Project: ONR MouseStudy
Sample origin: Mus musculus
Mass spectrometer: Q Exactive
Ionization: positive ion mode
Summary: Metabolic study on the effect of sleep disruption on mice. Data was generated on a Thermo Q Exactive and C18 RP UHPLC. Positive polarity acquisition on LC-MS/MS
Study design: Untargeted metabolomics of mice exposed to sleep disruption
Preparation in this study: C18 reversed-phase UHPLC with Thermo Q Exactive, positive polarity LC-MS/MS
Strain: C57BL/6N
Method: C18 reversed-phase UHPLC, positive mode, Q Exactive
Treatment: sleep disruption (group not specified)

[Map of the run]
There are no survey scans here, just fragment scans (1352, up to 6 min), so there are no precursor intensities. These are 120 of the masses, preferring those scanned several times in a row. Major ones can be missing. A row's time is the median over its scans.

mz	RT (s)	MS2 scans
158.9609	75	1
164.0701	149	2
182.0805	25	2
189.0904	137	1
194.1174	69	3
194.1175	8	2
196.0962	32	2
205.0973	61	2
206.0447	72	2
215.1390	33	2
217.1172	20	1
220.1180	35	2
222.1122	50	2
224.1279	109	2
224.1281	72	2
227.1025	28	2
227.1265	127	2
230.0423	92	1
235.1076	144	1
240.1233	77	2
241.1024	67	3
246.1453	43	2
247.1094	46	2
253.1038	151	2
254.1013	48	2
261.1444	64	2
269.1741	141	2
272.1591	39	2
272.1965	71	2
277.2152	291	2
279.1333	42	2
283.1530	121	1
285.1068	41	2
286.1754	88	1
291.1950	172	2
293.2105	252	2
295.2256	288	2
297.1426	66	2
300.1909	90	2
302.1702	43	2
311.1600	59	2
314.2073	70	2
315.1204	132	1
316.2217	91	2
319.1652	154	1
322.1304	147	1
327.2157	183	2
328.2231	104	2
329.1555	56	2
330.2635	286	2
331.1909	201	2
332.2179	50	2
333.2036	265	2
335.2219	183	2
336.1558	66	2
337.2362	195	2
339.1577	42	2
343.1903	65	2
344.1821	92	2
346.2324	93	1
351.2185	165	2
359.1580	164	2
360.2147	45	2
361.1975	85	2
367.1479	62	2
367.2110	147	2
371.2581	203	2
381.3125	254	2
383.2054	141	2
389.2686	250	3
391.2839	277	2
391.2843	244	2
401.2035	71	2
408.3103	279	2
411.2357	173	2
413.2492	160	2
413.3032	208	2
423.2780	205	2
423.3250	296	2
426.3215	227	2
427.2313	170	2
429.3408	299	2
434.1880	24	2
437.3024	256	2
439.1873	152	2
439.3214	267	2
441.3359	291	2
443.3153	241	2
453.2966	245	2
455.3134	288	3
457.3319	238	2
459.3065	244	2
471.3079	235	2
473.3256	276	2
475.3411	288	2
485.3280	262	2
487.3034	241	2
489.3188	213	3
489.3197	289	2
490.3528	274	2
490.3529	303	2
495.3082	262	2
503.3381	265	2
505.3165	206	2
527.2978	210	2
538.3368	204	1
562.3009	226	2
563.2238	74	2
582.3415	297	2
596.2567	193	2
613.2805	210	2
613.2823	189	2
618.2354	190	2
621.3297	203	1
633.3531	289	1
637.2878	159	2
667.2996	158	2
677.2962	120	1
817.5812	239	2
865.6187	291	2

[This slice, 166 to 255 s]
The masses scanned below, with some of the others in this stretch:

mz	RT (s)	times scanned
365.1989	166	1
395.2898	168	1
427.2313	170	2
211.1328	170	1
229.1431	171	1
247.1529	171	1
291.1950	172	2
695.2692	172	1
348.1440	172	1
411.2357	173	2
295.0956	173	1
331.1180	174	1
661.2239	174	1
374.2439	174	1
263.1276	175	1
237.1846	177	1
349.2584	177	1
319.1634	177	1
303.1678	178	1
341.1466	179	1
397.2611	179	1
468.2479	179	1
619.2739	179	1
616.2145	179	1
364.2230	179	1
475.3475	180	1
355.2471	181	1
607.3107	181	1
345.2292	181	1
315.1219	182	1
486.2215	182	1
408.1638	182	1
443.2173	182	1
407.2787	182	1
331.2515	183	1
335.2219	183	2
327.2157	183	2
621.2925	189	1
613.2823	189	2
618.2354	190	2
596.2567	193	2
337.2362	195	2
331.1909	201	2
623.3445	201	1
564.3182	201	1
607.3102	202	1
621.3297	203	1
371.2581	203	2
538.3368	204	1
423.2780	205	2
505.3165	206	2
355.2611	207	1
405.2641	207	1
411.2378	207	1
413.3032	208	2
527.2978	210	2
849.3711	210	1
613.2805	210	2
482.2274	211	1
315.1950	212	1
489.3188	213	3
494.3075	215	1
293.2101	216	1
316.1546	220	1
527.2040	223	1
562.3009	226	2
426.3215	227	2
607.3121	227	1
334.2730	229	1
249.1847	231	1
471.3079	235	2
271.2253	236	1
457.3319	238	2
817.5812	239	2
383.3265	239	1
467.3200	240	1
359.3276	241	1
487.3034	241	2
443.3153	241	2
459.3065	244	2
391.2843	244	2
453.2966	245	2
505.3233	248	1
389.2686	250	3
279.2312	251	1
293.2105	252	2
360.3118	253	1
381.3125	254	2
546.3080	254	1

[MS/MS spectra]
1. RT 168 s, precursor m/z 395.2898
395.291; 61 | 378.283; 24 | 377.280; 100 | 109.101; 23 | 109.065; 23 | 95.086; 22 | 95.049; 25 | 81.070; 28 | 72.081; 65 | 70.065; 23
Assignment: Composition C22H39N2O4+; not identified further. Estimated probability 1.00.
Assigned peaks: 70.065: C4H8N+; 72.081: C4H10N+; 81.070: C6H9+; 95.049: C6H7O+; 95.086: C7H11+; 109.065: C7H9O+; 109.101: C8H13+; 377.280: C22H37N2O3+ loss of H2O; 395.291: precursor

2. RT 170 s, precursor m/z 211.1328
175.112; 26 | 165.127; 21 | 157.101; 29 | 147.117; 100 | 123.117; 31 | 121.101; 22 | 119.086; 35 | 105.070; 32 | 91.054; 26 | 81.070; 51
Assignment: Composition C12H19O3+; not identified further. May be an in-source fragment. Estimated probability 1.00.
Assigned peaks: 81.070: C6H9+; 91.054: C7H7+; 105.070: C8H9+; 119.086: C9H11+ loss of C3H8O3; 123.117: C9H15+ loss of C3H4O3; 147.117: C11H15+ loss of CH2O2 + H2O; 157.101: C12H13+ loss of 3 H2O; 165.127: C11H17O+ loss of CH2O2; 175.112: C12H15O+ loss of 2 H2O

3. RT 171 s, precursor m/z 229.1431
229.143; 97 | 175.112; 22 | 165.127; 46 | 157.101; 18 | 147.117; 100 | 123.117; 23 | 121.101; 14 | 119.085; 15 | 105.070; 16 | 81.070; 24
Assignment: Level 3: C12H20O4 | [M+H]+ | FA 12:2;O2 or isomer. The places of the oxygens and of any double bond are not determined. Class: fatty acid.
Assigned peaks: 81.070: C6H9+; 105.070: C8H9+; 119.085: C9H11+; 123.117: C9H15+; 147.117: C11H15+; 157.101: C12H13+; 165.127: C11H17O+ loss of CH2O2 + H2O; 175.112: C12H15O+ loss of 3 H2O; 229.143: precursor

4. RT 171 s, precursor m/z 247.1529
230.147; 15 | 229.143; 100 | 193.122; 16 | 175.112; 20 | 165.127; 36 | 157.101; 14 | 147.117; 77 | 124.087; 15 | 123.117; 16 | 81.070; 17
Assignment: Likely formula C12H22O5 ([M+H]+, ion C12H23O5+). Estimated probability 0.98.
Assigned peaks: 81.070: C6H9+; 123.117: C9H15+; 147.117: C11H15+; 157.101: C12H13+; 165.127: C11H17O+; 175.112: C12H15O+; 193.122: C12H17O2+ loss of 3 H2O; 229.143: C12H21O4+ loss of H2O

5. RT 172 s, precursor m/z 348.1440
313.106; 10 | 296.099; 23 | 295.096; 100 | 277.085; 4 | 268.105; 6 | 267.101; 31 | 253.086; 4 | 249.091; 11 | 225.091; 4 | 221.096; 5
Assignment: Likely formula C18H18O6 ([M+NH4]+, ion C18H22NO6+). Estimated probability 0.98.
Assigned peaks: 221.096: C16H13O+; 225.091: C15H13O2+; 249.091: C17H13O2+; 253.086: C16H13O3+; 267.101: C17H15O3+; 295.096: C18H15O4+ loss of 2 H2O + NH3; 313.106: C18H17O5+ loss of H2O + NH3

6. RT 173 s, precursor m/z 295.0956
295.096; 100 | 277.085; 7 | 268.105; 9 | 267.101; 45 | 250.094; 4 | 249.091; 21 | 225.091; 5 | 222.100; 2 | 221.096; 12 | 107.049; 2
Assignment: Comes out with scan 5, and together they fit one molecule, C18H18O6, as [M+NH4]+ there and [M+H-2H2O]+ here. That would make the ion C18H15O4+.
Assigned peaks: 107.049: C7H7O+; 221.096: C16H13O+ loss of C2H2O3; 225.091: C15H13O2+ loss of C3H2O2; 249.091: C17H13O2+ loss of CH2O2; 267.101: C17H15O3+ loss of CO; 277.085: C18H13O3+ loss of H2O; 295.096: precursor

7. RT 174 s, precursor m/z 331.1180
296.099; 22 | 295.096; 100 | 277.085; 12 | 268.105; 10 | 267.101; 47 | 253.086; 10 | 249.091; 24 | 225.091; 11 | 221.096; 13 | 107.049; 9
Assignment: Comes out with scan 5, and together they fit one molecule, C18H18O6, as [M+NH4]+ there and [M+H]+ here. That would make the ion C18H19O6+.
Candidates for C18H18O6 [M+H]+, with the chance of each: 0.26 O=C(O)CCc1ccc(O)c(-c2cc(CCC(=O)O)ccc2O)c1; 0.08 O=C(O)CCc1ccc(Oc2cc(CCC(=O)O)ccc2O)cc1; 0.66 other
Assigned peaks: 107.049: C7H7O+; 221.096: C16H13O+; 225.091: C15H13O2+; 249.091: C17H13O2+; 253.086: C16H13O3+ loss of C2H6O3; 267.101: C17H15O3+ loss of CH2O2 + H2O; 277.085: C18H13O3+ loss of 3 H2O; 295.096: C18H15O4+ loss of 2 H2O

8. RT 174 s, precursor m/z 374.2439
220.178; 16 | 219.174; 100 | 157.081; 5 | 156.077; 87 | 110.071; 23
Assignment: Likely formula C21H31N3O3 ([M+H]+, ion C21H32N3O3+). Estimated probability 0.98. Likely class: Carboxylic acids and derivatives.
Candidates for C21H31N3O3 [M+H]+, with the chance of each: 0.20 CC(C)(C)c1cc(CNC(Cc2cnc[nH]2)C(=O)O)cc(C(C)(C)C)c1O (in silico); 0.80 other
Assigned peaks: 110.071: C5H8N3+; 156.077: C6H10N3O2+; 219.174: C15H23O+

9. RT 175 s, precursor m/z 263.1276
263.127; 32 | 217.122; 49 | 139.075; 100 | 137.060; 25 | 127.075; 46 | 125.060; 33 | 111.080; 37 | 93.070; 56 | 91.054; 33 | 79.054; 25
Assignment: Composition C15H19O4+; not identified further. Estimated probability 1.00.
Assigned peaks: 79.054: C6H7+; 91.054: C7H7+; 93.070: C7H9+; 111.080: C7H11O+; 125.060: C7H9O2+; 127.075: C7H11O2+; 137.060: C8H9O2+; 139.075: C8H11O2+; 217.122: C14H17O2+ loss of CH2O2; 263.127: precursor

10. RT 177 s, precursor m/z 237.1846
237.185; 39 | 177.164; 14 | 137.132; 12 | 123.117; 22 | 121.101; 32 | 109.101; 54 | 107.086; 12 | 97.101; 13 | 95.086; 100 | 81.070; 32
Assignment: Likely formula C15H24O2 ([M+H]+, ion C15H25O2+). Estimated probability 0.87.
Assigned peaks: 81.070: C6H9+; 95.086: C7H11+; 97.101: C7H13+; 107.086: C8H11+; 109.101: C8H13+; 123.117: C9H15+; 137.132: C10H17+; 177.164: C13H21+ loss of C2H4O2; 237.185: precursor

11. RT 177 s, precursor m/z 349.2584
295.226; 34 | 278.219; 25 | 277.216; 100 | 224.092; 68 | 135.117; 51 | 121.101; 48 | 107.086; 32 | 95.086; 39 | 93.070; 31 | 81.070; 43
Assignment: Likely formula C18H36O6 ([M+H]+, ion C18H37O6+). Estimated probability 0.96. Likely class: Fatty Acyls.
Candidates for C18H36O6 [M+H]+, with the chance of each: 0.19 9,10,12,13-Tetrahydroxyoctadecanoic acid, CCCCCC(O)C(O)CC(O)C(O)CCCCCCCC(=O)O; 0.05 O=C(O)CCCCCCCC(O)CCC(O)C(O)CCCCCO (in silico); 0.76 other
Assigned peaks: 81.070: C6H9+; 93.070: C7H9+; 95.086: C7H11+; 107.086: C8H11+; 135.117: C10H15+; 277.216: C18H29O2+; 295.226: C18H31O3+ loss of 3 H2O

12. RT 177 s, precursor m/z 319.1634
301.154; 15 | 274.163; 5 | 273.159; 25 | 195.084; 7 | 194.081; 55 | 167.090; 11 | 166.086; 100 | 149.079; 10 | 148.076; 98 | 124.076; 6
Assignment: Likely formula C17H22N2O4 ([M+H]+, ion C17H23N2O4+). Estimated probability 0.96.
Assigned peaks: 124.076: C7H10NO+; 148.076: C9H10NO+; 166.086: C9H12NO2+; 194.081: C10H12NO3+; 273.159: C16H21N2O2+ loss of CH2O2; 301.154: C17H21N2O3+ loss of H2O

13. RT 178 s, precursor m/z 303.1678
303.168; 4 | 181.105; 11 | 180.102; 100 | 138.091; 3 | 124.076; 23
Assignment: Ion formula probably C17H23N2O3+. Estimated probability 0.53.
Assigned peaks: 124.076: C7H10NO+; 180.102: C10H14NO2+; 303.168: precursor

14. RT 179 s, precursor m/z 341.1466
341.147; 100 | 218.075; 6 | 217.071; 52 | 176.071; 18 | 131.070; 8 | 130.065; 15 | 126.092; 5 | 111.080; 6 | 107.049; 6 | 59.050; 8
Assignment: Elutes with scan 12, and the two masses fit one molecule, C17H22N2O4, as [M+H]+ there and [M+Na]+ here. So this ion is probably C17H22N2NaO4+.
Assigned peaks: 59.050: C3H7O+; 107.049: C7H7O+; 111.080: C7H11O+; 126.092: C7H12NO+; 130.065: C9H8N+; 176.071: C10H10NO2+; 217.071: C10H12NNaO3+•; 341.147: precursor

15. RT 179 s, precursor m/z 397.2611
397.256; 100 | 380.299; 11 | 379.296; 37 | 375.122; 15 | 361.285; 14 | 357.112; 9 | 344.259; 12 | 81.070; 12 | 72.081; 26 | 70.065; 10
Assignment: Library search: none. No formula scored well. Mass differences fit HCl to 361.285. Small ions: 81.070 C6H9+, 72.081 C4H10N+, 70.065 C4H8N+.

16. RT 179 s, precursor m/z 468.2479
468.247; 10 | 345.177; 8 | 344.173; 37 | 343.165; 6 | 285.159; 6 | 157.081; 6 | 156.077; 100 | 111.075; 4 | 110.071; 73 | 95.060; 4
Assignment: Ion formula probably C26H34N3O5+. May be an in-source fragment. Estimated probability 0.67.
Assigned peaks: 110.071: C5H8N3+; 156.077: C6H10N3O2+; 285.159: C17H21N2O2+; 343.165: C19H23N2O4+; 344.173: C19H24N2O4+•; 468.247: precursor

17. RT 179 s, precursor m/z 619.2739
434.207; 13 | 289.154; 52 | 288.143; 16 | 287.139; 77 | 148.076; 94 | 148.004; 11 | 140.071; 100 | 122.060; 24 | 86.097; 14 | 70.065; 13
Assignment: Likely formula C33H38N4O8 ([M+H]+, ion C33H39N4O8+). Estimated probability 0.92. Likely class: Tetrapyrroles and derivatives.
Candidates for C33H38N4O8 [M+H]+, with the chance of each: 0.19 C=CC1=C(C)C(Cc2[nH]c(C3c4[nH]c(CC5NC(=O)C(C)=C5CCO)c(C)c4C(=O)C3C(=O)O)c(CCC(=O)O)c2C)NC1=O (in silico); 0.81 other
Assigned peaks: 70.065: C4H8N+; 86.097: C5H12N+; 122.060: C7H8NO+; 140.071: C7H10NO2+; 148.076: C9H10NO+; 287.139: C16H19N2O3+; 289.154: C16H21N2O3+; 434.207: C25H28N3O4+

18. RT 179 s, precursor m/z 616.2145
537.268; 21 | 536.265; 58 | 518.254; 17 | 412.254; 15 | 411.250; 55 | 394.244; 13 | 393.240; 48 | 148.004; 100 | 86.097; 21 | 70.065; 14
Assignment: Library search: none. No formula scored well. Small ions: 86.097 C5H12N+, 70.065 C4H8N+.

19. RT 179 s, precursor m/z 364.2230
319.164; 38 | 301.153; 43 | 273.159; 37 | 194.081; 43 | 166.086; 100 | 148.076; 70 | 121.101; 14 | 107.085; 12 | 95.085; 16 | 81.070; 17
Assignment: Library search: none. Formula candidates: C19H30N3O4+ 0.50. Mass differences fit C2H7N to 319.164, C3H9NO2 to 273.159. Small ions: 107.085 C8H11+, 95.085 C7H11+, 81.070 C6H9+.

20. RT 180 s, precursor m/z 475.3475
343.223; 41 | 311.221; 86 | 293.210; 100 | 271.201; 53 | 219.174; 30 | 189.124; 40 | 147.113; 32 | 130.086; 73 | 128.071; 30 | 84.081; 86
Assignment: Ion formula probably C23H47N4O6+. Another ion of the same compound would help confirm this. Estimated probability 0.59.
Assigned peaks: 84.081: C5H10N+; 128.071: C6H10NO2+; 130.086: C6H12NO2+; 147.113: C6H15N2O2+; 189.124: C8H17N2O3+; 219.174: C15H23O+; 271.201: C14H27N2O3+; 311.221: C18H31O4+; 343.223: C17H31N2O5+

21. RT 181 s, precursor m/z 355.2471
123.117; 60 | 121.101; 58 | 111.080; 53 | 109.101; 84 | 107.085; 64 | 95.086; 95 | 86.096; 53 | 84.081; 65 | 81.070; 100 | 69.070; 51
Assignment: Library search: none. No formula scored well. Small ions: 123.117 C9H15+, 111.080 C7H11O+, 109.101 C8H13+, 107.085 C8H11+, 95.086 C7H11+, 86.096 C5H12N+, 84.081 C5H10N+, 81.070 C6H9+, 69.070 C5H9+.

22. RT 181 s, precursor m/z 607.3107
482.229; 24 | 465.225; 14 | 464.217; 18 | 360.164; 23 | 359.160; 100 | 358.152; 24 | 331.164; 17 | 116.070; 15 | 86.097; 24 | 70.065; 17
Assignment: Likely formula C33H42N4O7 ([M+H]+, ion C33H43N4O7+). Estimated probability 0.76. Likely class: Tetrapyrroles and derivatives.
Assigned peaks: 70.065: C4H8N+; 86.097: C5H12N+; 116.070: C5H10NO2+; 331.164: C18H23N2O4+; 358.152: C19H22N2O5+•; 359.160: C19H23N2O5+; 464.217: C26H30N3O5+; 482.229: C26H32N3O6+

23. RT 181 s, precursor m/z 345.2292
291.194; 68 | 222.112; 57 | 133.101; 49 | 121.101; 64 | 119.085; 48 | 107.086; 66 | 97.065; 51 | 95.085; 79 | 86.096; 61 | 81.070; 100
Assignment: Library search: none. No formula scored well. Small ions: 119.085 C9H11+, 107.086 C8H11+, 95.085 C7H11+, 86.096 C5H12N+, 81.070 C6H9+.

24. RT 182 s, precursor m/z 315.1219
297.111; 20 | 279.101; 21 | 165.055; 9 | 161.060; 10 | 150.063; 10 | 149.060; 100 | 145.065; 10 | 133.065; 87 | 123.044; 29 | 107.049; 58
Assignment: Likely formula C18H18O5 ([M+H]+, ion C18H19O5+). Estimated probability 0.96. Likely class: Furanoid lignans.
Candidates for C18H18O5 [M+H]+, with the chance of each: 0.23 4-Hydroxyenterolactone, O=C1OCC(Cc2cccc(O)c2)C1Cc1ccc(O)c(O)c1; 0.20 4'-Hydroxyenterolactone, O=C1OCC(Cc2ccc(O)c(O)c2)C1Cc1cccc(O)c1; 0.06 5-Hydroxyenterolactone, O=C1OCC(Cc2cccc(O)c2)C1Cc1cc(O)cc(O)c1; 0.05 2'-Hydroxyenterolactone, O=C1OCC(Cc2cccc(O)c2O)C1Cc1cccc(O)c1; 0.46 other
Assigned peaks: 107.049: C7H7O+; 123.044: C7H7O2+; 133.065: C9H9O+; 145.065: C10H9O+; 149.060: C9H9O2+; 161.060: C10H9O2+; 165.055: C9H9O3+; 279.101: C18H15O3+ loss of 2 H2O; 297.111: C18H17O4+ loss of H2O

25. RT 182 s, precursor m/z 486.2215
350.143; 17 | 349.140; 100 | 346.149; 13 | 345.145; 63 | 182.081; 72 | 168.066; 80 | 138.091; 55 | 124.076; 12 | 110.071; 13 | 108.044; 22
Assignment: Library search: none. No formula scored well. Small ions: 168.066 C8H10NO3+, 138.091 C8H12NO+, 124.076 C7H10NO+, 108.044 C6H6NO+.

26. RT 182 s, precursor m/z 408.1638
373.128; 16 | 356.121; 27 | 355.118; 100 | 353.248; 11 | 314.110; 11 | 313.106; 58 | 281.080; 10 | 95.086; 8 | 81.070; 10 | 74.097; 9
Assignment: Likely formula C20H22O8 ([M+NH4]+, ion C20H26NO8+). Estimated probability 0.71.
Candidates for C20H22O8 [M+NH4]+, with the chance of each: 0.43 COc1cc(CCC(=O)O)cc(-c2cc(CCC(=O)O)cc(OC)c2O)c1O; 0.05 COc1ccc(-c2c(C(=O)O)cc(OC)c(OC)c2OC)c(CCC(=O)O)c1; 0.52 other
Assigned peaks: 81.070: C6H9+; 95.086: C7H11+; 281.080: C17H13O4+; 313.106: C18H17O5+; 355.118: C20H19O6+ loss of 2 H2O + NH3; 373.128: C20H21O7+ loss of H2O + NH3

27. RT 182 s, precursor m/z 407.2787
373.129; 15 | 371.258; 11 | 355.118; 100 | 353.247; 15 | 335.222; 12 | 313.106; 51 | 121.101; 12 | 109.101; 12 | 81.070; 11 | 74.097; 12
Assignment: Likely formula C24H38O5 ([M+H]+, ion C24H39O5+). Some main peaks are unassigned, so the spectrum may be mixed.

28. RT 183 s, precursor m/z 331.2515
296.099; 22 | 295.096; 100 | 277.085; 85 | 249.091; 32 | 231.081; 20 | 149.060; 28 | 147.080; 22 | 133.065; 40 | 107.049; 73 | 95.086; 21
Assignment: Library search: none. No formula scored well. Small ions: 107.049 C7H7O+, 95.086 C7H11+.

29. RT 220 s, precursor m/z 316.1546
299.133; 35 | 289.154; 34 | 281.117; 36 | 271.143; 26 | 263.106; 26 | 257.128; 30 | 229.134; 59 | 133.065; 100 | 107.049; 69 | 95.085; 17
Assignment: [M+NH4]+ of C18H18O4; best candidate, uncertain: Enterolactone, O=C1OCC(Cc2cccc(O)c2)C1Cc1cccc(O)c1. Estimated probability 0.57. Likely class: Furanoid lignans.
Candidates for C18H18O4 [M+NH4]+, with the chance of each: 0.57 Enterolactone, O=C1OCC(Cc2cccc(O)c2)C1Cc1cccc(O)c1; 0.09 4,4-bis[(3-hydroxyphenyl)methyl]oxolan-2-one, O=C1CC(Cc2cccc(O)c2)(Cc2cccc(O)c2)CO1; 0.34 other
Assigned peaks: 95.085: C7H11+; 107.049: C7H7O+; 133.065: C9H9O+; 263.106: C18H15O2+ loss of 2 H2O + NH3; 281.117: C18H17O3+ loss of H2O + NH3

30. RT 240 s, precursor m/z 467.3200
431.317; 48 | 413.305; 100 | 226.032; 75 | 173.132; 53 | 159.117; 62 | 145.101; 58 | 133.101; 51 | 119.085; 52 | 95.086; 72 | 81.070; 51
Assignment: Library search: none. No formula scored well. Small ions: 173.132 C13H17+, 159.117 C12H15+, 145.101 C11H13+, 119.085 C9H11+, 95.086 C7H11+, 81.070 C6H9+.

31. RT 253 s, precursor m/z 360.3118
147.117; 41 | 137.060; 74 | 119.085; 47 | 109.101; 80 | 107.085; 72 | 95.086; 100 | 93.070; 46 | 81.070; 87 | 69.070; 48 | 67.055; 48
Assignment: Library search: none. Formula candidates: C20H42NO4+ 0.44. Small ions: 147.117 C11H15+, 119.085 C9H11+, 109.101 C8H13+, 107.085 C8H11+, 95.086 C7H11+, 93.070 C7H9+, 81.070 C6H9+, 69.070 C5H9+, 67.055 C5H7+.

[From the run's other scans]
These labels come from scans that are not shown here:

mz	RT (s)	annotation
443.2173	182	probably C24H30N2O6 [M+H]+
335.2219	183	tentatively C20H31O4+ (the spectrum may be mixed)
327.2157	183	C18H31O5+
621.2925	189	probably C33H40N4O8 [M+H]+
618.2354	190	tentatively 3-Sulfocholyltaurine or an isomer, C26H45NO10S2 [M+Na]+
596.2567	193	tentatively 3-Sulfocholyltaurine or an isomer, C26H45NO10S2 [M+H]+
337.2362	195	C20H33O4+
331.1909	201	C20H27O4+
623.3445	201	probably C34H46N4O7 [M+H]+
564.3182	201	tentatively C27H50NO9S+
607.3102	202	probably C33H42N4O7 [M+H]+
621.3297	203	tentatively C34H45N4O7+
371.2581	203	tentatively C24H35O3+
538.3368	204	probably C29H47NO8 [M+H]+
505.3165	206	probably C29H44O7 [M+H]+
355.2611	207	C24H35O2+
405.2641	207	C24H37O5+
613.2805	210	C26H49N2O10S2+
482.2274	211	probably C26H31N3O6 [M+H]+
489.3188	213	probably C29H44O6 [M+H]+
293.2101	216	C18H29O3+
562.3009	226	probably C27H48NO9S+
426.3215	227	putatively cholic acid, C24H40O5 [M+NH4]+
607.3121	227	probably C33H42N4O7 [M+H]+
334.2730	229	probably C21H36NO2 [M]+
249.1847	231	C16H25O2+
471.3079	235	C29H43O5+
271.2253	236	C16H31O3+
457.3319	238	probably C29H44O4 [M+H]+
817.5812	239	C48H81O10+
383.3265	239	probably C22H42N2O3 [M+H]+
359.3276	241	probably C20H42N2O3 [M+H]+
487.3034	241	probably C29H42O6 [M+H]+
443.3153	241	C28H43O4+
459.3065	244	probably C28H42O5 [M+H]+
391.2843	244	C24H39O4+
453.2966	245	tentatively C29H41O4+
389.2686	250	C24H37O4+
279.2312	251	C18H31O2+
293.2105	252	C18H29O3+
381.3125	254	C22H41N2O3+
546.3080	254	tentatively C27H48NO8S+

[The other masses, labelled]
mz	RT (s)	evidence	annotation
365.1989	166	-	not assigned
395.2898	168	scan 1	C22H39N2O4+
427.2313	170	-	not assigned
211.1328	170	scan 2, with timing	probably [M+H-H2O]+ of the molecule that gives 229.1431 (tentatively FA 12:2;O2 or an isomer)
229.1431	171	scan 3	tentatively FA 12:2;O2 or an isomer, C12H20O4 [M+H]+
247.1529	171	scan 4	probably C12H22O5 [M+H]+
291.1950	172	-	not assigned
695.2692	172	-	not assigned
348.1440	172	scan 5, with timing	probably [M+NH4]+ of the molecule that gives 331.1180 (C18H18O6)
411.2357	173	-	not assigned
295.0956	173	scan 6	C18H15O4+
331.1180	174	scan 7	probably C18H18O6 [M+H]+
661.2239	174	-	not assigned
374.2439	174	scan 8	probably C21H31N3O3 [M+H]+
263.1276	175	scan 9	C15H19O4+
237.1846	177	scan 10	probably C15H24O2 [M+H]+
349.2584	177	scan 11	probably C18H36O6 [M+H]+
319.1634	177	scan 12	probably C17H22N2O4 [M+H]+
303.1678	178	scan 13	tentatively C17H23N2O3+
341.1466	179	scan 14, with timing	probably [M+Na]+ of the molecule that gives 319.1634 (C17H22N2O4)
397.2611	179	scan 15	not assigned
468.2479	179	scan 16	tentatively C26H34N3O5+
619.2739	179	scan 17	probably C33H38N4O8 [M+H]+
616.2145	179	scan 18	not assigned
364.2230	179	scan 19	not assigned
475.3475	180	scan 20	tentatively C23H47N4O6+
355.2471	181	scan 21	not assigned
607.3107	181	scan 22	probably C33H42N4O7 [M+H]+
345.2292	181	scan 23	not assigned
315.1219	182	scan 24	probably C18H18O5 [M+H]+
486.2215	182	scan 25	not assigned
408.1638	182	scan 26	probably C20H22O8 [M+NH4]+
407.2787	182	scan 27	probably C24H38O5 [M+H]+ (the spectrum may be mixed)
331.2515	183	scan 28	not assigned
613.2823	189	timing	probably [M+NH4]+ of the molecule that gives 596.2567 (tentatively 3-Sulfocholyltaurine or an isomer)
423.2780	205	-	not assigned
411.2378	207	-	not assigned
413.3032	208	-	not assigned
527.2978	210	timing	probably [M+Na]+ of the molecule that gives 505.3165 (C29H44O7)
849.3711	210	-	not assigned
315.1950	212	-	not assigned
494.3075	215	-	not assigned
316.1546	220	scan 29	tentatively Enterolactone, C18H18O4 [M+NH4]+
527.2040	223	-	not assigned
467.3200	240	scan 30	not assigned
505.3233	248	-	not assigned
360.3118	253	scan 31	not assigned

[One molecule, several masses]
- At 171 s, 2 masses probably come from one molecule, tentatively FA 12:2;O2 or an isomer (C12H20O4): 229.1431 [M+H]+ and 211.1328 [M+H-H2O]+.
- At 174 s, 2 masses probably come from one molecule, C18H18O6: 331.1180 [M+H]+ and 348.1440 [M+NH4]+.
- At 177 s, 2 masses probably come from one molecule, C17H22N2O4: 319.1634 [M+H]+ and 341.1466 [M+Na]+.
- At 193 s, 2 masses probably come from one molecule, tentatively 3-Sulfocholyltaurine or an isomer (C26H45NO10S2): 596.2567 [M+H]+ and 613.2823 [M+NH4]+.
- At 206 s, 2 masses probably come from one molecule, C29H44O7: 505.3165 [M+H]+ and 527.2978 [M+Na]+.